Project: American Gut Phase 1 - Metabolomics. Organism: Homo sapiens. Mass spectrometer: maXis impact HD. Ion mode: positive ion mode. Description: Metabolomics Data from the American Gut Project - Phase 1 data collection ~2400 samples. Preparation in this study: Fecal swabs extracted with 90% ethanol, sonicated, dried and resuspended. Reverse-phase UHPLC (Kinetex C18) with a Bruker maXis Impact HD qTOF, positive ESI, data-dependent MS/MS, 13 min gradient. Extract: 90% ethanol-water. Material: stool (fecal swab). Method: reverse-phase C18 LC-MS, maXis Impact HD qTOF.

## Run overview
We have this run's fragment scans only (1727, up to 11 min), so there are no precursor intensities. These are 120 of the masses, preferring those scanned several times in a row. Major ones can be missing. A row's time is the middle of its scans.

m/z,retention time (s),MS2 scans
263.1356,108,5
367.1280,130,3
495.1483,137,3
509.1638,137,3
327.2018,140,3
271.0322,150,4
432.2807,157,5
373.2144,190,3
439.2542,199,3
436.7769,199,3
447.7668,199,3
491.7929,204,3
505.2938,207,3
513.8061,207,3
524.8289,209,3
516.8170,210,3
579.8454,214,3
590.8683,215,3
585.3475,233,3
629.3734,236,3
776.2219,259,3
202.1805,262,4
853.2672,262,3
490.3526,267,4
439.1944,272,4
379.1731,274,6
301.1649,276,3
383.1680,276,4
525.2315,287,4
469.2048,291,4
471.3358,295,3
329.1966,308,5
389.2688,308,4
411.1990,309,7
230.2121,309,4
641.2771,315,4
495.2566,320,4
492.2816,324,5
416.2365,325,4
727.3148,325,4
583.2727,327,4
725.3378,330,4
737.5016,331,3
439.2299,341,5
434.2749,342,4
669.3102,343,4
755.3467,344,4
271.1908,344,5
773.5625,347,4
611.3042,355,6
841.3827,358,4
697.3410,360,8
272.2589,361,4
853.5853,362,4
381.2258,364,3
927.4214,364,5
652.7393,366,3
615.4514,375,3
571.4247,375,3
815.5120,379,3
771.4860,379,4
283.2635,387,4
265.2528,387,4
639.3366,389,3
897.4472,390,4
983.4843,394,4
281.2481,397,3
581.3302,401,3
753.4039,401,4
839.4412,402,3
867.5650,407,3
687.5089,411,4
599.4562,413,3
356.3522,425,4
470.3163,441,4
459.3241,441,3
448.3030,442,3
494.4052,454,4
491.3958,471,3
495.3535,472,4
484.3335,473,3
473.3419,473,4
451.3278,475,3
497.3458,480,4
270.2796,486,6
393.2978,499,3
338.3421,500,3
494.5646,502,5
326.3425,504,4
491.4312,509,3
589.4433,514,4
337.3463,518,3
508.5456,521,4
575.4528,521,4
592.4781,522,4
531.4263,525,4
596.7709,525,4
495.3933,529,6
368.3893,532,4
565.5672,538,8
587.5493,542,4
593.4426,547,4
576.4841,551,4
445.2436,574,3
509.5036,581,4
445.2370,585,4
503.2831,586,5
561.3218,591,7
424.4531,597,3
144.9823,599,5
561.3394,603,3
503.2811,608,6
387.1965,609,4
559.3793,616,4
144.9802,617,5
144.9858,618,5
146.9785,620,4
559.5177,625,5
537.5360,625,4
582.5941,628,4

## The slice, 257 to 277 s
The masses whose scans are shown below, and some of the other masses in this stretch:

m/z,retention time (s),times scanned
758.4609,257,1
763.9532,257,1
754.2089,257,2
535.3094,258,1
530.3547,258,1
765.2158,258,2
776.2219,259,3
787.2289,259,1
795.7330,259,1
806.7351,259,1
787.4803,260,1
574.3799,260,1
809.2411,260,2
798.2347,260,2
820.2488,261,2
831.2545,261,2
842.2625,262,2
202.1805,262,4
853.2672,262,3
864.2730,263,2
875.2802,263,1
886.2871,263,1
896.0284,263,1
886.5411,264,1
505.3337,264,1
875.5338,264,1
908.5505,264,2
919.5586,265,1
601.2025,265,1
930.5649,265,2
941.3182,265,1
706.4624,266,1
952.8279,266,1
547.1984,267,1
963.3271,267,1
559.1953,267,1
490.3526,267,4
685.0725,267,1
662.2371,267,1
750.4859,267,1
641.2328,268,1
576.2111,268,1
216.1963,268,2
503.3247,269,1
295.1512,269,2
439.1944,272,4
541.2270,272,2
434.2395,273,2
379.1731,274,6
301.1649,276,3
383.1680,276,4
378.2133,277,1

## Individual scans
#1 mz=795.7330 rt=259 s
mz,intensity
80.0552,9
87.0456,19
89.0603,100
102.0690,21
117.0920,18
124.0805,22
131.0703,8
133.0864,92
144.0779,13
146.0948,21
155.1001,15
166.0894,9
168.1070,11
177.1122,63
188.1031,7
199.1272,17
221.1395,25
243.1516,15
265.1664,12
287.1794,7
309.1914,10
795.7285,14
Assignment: Small ions: 131.0703 C6H11O3+, 89.0603 C4H9O2+. Often a marker: 89.0603 (polyethylene glycol unit); isomers are possible. No confident formula. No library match.

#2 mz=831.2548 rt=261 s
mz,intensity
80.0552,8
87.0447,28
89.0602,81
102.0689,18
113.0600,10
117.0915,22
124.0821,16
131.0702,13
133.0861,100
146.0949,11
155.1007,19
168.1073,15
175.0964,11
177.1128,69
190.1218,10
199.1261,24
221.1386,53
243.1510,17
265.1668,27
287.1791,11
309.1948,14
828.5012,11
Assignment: Small ions: 131.0702 C6H11O3+, 117.0915 C6H13O2+, 113.0600 C6H9O2+, 89.0602 C4H9O2+, 87.0447 C4H7O2+. Often a marker: 89.0602 (polyethylene glycol unit); isomers are possible. No confident formula. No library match.

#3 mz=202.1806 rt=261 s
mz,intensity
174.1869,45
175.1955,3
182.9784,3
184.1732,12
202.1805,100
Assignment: Tentative composition C11H24NO2+. A better scan would help confirm this.

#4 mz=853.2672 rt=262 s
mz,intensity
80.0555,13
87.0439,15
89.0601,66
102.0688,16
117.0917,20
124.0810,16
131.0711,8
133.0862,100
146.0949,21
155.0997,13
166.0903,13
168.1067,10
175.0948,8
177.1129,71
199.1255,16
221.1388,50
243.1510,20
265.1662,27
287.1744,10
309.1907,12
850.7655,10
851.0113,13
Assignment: Small ions: 117.0917 C6H13O2+, 89.0601 C4H9O2+, 87.0439 C4H7O2+. Often a marker: 89.0601 (polyethylene glycol unit); isomers are possible. No confident formula. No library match.

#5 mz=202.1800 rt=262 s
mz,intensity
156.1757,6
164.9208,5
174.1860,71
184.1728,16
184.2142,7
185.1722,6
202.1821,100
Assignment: Precursor loses CO to 174.1860. Small ions: 174.1860 C10H24NO+. Candidate ion formulas, none certain: C11H24NO2+, score 0.81. If right, neutral C11H23NO2, [M+H]+. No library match.

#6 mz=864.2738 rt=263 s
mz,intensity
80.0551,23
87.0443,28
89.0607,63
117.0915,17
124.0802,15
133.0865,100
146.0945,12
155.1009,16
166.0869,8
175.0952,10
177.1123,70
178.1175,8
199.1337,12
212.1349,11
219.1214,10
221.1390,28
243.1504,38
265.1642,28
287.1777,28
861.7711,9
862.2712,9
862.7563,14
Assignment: Small ions: 166.0869 C9H12NO2+, 117.0915 C6H13O2+, 87.0443 C4H7O2+. No confident formula. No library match.

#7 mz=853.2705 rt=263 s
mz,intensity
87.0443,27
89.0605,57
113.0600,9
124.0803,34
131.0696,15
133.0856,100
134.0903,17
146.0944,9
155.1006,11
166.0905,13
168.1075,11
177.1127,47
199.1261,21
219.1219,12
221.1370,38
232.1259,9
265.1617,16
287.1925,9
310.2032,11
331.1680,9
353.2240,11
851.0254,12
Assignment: Small ions: 113.0600 C6H9O2+, 89.0605 C4H9O2+, 87.0443 C4H7O2+. Often a marker: 89.0605 (polyethylene glycol unit); isomers are possible. No confident formula. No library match.

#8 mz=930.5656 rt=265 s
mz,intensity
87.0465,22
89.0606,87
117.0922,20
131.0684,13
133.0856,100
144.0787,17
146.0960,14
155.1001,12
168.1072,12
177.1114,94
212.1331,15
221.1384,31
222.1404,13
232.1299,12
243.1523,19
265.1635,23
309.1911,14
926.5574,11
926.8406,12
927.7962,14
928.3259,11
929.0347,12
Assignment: Small ions: 146.0960 C10H12N+. No confident formula. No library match.

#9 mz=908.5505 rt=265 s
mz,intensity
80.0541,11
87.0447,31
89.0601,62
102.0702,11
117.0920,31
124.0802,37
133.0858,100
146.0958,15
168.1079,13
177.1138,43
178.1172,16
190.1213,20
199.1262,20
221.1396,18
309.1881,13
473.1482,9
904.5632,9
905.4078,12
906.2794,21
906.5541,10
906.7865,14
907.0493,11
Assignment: Small ions: 146.0958 C10H12N+, 89.0601 C4H9O2+, 87.0447 C4H7O2+. Often a marker: 89.0601 (polyethylene glycol unit); isomers are possible. No confident formula. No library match.

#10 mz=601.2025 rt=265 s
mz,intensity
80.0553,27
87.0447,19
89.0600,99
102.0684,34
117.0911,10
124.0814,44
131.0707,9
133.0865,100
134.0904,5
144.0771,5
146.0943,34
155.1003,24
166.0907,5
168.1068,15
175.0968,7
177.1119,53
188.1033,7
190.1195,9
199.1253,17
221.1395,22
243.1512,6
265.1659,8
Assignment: Small ions: 131.0707 C6H11O3+, 117.0911 C6H13O2+, 89.0600 C4H9O2+, 87.0447 C4H7O2+. Often a marker: 89.0600 (polyethylene glycol unit); isomers are possible. No confident formula. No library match.

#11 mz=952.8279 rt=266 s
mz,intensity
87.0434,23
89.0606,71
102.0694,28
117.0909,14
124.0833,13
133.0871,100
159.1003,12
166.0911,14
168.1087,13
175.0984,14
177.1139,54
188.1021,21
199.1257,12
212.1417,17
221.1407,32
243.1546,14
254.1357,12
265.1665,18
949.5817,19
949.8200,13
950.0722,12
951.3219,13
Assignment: Small ions: 87.0434 C4H7O2+. No confident formula. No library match.

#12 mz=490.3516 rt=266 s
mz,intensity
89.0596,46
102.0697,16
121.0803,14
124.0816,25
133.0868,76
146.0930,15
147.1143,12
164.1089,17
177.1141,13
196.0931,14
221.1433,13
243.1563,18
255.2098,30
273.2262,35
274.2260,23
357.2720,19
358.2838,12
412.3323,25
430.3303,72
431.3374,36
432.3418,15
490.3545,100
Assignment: Ion formula C29H48NO5+; adduct and structure open. A better scan would help confirm this.

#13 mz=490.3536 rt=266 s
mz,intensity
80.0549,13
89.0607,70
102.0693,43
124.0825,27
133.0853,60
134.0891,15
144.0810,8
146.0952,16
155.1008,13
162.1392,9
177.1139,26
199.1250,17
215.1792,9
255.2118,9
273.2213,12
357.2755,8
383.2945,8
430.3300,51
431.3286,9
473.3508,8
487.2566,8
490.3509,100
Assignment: Tentative composition C29H48NO5+.

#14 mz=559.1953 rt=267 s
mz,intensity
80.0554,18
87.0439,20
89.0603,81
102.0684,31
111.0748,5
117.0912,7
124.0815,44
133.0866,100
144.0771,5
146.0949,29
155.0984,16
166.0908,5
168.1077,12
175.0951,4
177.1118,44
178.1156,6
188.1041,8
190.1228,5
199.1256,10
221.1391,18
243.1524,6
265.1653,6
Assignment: Small ions: 117.0912 C6H13O2+, 89.0603 C4H9O2+, 87.0439 C4H7O2+. Often a marker: 89.0603 (polyethylene glycol unit); isomers are possible. No confident formula. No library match.

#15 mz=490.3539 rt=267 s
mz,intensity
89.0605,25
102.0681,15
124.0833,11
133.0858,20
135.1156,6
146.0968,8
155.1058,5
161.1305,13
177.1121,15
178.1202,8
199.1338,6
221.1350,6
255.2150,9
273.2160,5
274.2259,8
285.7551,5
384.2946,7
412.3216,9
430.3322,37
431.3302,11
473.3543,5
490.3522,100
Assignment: Tentative composition C29H48NO5+. Estimated probability 0.80. Likely class: Steroids and steroid derivatives.
Peaks:
  m/z 135.1156 C10H15+
  m/z 146.0968 C10H12N+
  m/z 155.1058 C9H15O2+
  m/z 412.3216 C27H42NO2+ (loss of C2H6O3)
  m/z 430.3322 C27H44NO3+ (loss of C2H4O2)
  m/z 490.3522 precursor

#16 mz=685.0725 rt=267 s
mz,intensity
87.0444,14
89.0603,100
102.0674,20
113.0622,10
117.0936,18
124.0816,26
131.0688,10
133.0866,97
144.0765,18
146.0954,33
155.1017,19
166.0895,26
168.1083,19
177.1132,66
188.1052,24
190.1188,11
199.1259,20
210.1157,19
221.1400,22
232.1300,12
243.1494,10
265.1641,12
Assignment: Small ions: 146.0954 C10H12N+, 89.0603 C4H9O2+, 87.0444 C4H7O2+. Often a marker: 89.0603 (polyethylene glycol unit); isomers are possible. No confident formula. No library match.

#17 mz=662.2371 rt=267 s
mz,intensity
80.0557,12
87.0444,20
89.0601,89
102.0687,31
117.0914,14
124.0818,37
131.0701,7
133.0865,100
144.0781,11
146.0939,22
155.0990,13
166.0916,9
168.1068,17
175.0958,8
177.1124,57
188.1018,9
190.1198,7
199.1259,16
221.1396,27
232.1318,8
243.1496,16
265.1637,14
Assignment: Small ions: 117.0914 C6H13O2+, 89.0601 C4H9O2+, 87.0444 C4H7O2+. Often a marker: 89.0601 (polyethylene glycol unit); isomers are possible. No confident formula. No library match.

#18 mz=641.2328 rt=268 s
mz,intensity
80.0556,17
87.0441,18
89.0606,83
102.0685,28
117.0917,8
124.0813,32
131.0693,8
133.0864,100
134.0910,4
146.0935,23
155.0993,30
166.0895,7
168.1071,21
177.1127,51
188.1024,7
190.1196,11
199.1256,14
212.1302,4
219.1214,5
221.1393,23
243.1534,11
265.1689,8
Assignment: Small ions: 117.0917 C6H13O2+, 87.0441 C4H7O2+. No confident formula. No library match.

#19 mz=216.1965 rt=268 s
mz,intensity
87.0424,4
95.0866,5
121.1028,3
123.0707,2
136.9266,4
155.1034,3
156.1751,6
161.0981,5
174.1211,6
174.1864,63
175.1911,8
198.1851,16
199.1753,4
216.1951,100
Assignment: Ion formula C12H26NO2+; adduct and structure open. A better scan would help confirm this.

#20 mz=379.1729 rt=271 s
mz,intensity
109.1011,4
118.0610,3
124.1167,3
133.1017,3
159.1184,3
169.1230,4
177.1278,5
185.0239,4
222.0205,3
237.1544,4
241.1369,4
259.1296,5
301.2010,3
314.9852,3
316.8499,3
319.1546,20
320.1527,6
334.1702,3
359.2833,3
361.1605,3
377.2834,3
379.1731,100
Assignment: Tentative composition C18H28NaO7+.

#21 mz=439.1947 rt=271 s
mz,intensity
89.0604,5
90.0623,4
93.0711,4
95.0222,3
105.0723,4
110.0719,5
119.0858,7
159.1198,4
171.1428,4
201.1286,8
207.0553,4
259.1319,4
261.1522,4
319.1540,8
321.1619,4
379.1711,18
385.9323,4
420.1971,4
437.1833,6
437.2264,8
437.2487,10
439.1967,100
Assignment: Precursor loses C2H4O2 to 379.1711, C6H12O6 to 259.1319. Small ions: 119.0858 C9H11+, 89.0604 C4H9O2+. Often a marker: 89.0604 (polyethylene glycol unit); isomers are possible. No confident formula. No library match.

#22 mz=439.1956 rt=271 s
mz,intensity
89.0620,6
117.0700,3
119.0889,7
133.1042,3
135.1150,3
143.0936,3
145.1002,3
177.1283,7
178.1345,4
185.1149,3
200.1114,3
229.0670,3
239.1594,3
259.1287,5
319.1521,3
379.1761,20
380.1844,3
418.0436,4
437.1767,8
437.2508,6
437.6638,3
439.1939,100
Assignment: Ion formula C20H32NaO9+; adduct and structure open. A better scan would help confirm this.

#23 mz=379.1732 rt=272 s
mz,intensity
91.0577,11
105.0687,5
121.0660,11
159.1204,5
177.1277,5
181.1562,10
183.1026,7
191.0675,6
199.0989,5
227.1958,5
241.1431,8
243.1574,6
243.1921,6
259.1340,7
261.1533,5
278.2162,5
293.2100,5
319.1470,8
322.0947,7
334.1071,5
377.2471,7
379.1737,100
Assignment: Ion formula C18H28NaO7+; adduct and structure open. A better scan would help confirm this.

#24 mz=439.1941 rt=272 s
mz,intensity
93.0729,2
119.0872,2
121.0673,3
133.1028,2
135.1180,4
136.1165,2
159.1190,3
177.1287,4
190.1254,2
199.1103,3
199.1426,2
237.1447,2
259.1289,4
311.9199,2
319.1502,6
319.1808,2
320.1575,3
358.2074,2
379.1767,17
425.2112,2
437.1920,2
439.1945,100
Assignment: Tentative composition C20H32NaO9+. Estimated probability 0.85.
Peaks:
  m/z 199.1103 C14H15O+
  m/z 237.1447 C12H22NaO3+
  m/z 259.1289 C14H20NaO3+
  m/z 319.1502 C16H24NaO5+
  m/z 320.1575 C16H25NaO5+•
  m/z 379.1767 C20H27O7+
  m/z 439.1945 precursor

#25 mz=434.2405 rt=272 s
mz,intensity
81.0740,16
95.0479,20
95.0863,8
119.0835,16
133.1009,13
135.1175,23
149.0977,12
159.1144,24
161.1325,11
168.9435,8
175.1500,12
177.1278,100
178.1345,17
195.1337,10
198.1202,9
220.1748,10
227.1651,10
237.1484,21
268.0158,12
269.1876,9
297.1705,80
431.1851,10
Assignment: Ion formula C20H36NO9+; adduct and structure open. A better scan would help confirm this. Estimated probability 0.94.
Peaks:
  m/z 95.0863 C7H11+
  m/z 135.1175 C10H15+
  m/z 161.1325 C12H17+
  m/z 177.1278 C12H17O+
  m/z 178.1345 C12H18O+•
  m/z 227.1651 C13H23O3+
  m/z 237.1484 C14H21O3+
  m/z 297.1705 C16H25O5+

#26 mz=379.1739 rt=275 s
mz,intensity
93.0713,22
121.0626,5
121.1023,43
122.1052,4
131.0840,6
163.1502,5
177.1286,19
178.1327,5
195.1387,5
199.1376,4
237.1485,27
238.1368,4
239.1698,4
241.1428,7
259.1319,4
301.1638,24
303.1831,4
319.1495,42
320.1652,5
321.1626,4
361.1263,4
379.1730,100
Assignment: Tentative composition C20H27O7+. A better scan would help confirm this.

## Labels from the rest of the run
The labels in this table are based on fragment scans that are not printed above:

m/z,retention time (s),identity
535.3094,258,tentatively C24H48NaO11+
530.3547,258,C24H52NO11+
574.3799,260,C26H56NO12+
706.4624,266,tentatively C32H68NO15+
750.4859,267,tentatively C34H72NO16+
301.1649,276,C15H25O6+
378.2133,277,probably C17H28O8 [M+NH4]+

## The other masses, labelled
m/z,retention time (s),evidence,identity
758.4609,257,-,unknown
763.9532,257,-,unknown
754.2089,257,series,"probably an ethoxylated polymer, in a series 44.026 Da apart in neutral mass"
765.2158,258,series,"probably an ethoxylated polymer, in a series 44.026 Da apart in neutral mass"
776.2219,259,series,"probably an ethoxylated polymer, in a series 44.026 Da apart in neutral mass"
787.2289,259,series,"probably an ethoxylated polymer, in a series 44.026 Da apart in neutral mass"
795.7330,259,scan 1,unknown
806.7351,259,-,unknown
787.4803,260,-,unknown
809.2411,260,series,"probably an ethoxylated polymer, in a series 44.026 Da apart in neutral mass"
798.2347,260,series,"probably an ethoxylated polymer, in a series 44.026 Da apart in neutral mass"
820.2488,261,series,"probably an ethoxylated polymer, in a series 44.026 Da apart in neutral mass"
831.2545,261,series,"probably an ethoxylated polymer, in a series 44.026 Da apart in neutral mass"
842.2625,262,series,"probably an ethoxylated polymer, in a series 44.026 Da apart in neutral mass"
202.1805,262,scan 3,tentatively C11H24NO2+
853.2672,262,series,"probably an ethoxylated polymer, in a series 44.026 Da apart in neutral mass"
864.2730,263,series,"probably an ethoxylated polymer, in a series 44.026 Da apart in neutral mass"
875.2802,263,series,"probably an ethoxylated polymer, in a series 44.026 Da apart in neutral mass"
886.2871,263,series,"probably an ethoxylated polymer, in a series 44.026 Da apart in neutral mass"
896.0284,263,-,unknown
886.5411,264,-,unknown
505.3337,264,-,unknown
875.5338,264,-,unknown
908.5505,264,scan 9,unknown
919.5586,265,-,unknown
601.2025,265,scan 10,unknown
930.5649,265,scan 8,unknown
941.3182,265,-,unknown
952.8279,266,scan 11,unknown
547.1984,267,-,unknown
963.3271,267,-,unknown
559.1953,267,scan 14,unknown
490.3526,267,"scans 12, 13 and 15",probably C29H48NO5+
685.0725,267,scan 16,unknown
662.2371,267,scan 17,unknown
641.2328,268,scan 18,unknown
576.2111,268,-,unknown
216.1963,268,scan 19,probably C12H26NO2+
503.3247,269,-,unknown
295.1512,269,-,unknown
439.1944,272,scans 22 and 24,probably C20H32NaO9+
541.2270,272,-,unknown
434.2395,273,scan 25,probably C20H36NO9+
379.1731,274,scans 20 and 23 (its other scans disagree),tentatively C18H28NaO7+
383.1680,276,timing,probably [M+Na]+ of the molecule that gives 378.2133 (C17H28O8)

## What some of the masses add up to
- At 277 s, 2 masses probably come from one molecule, C17H28O8: 378.2133 [M+NH4]+ and 383.1680 [M+Na]+.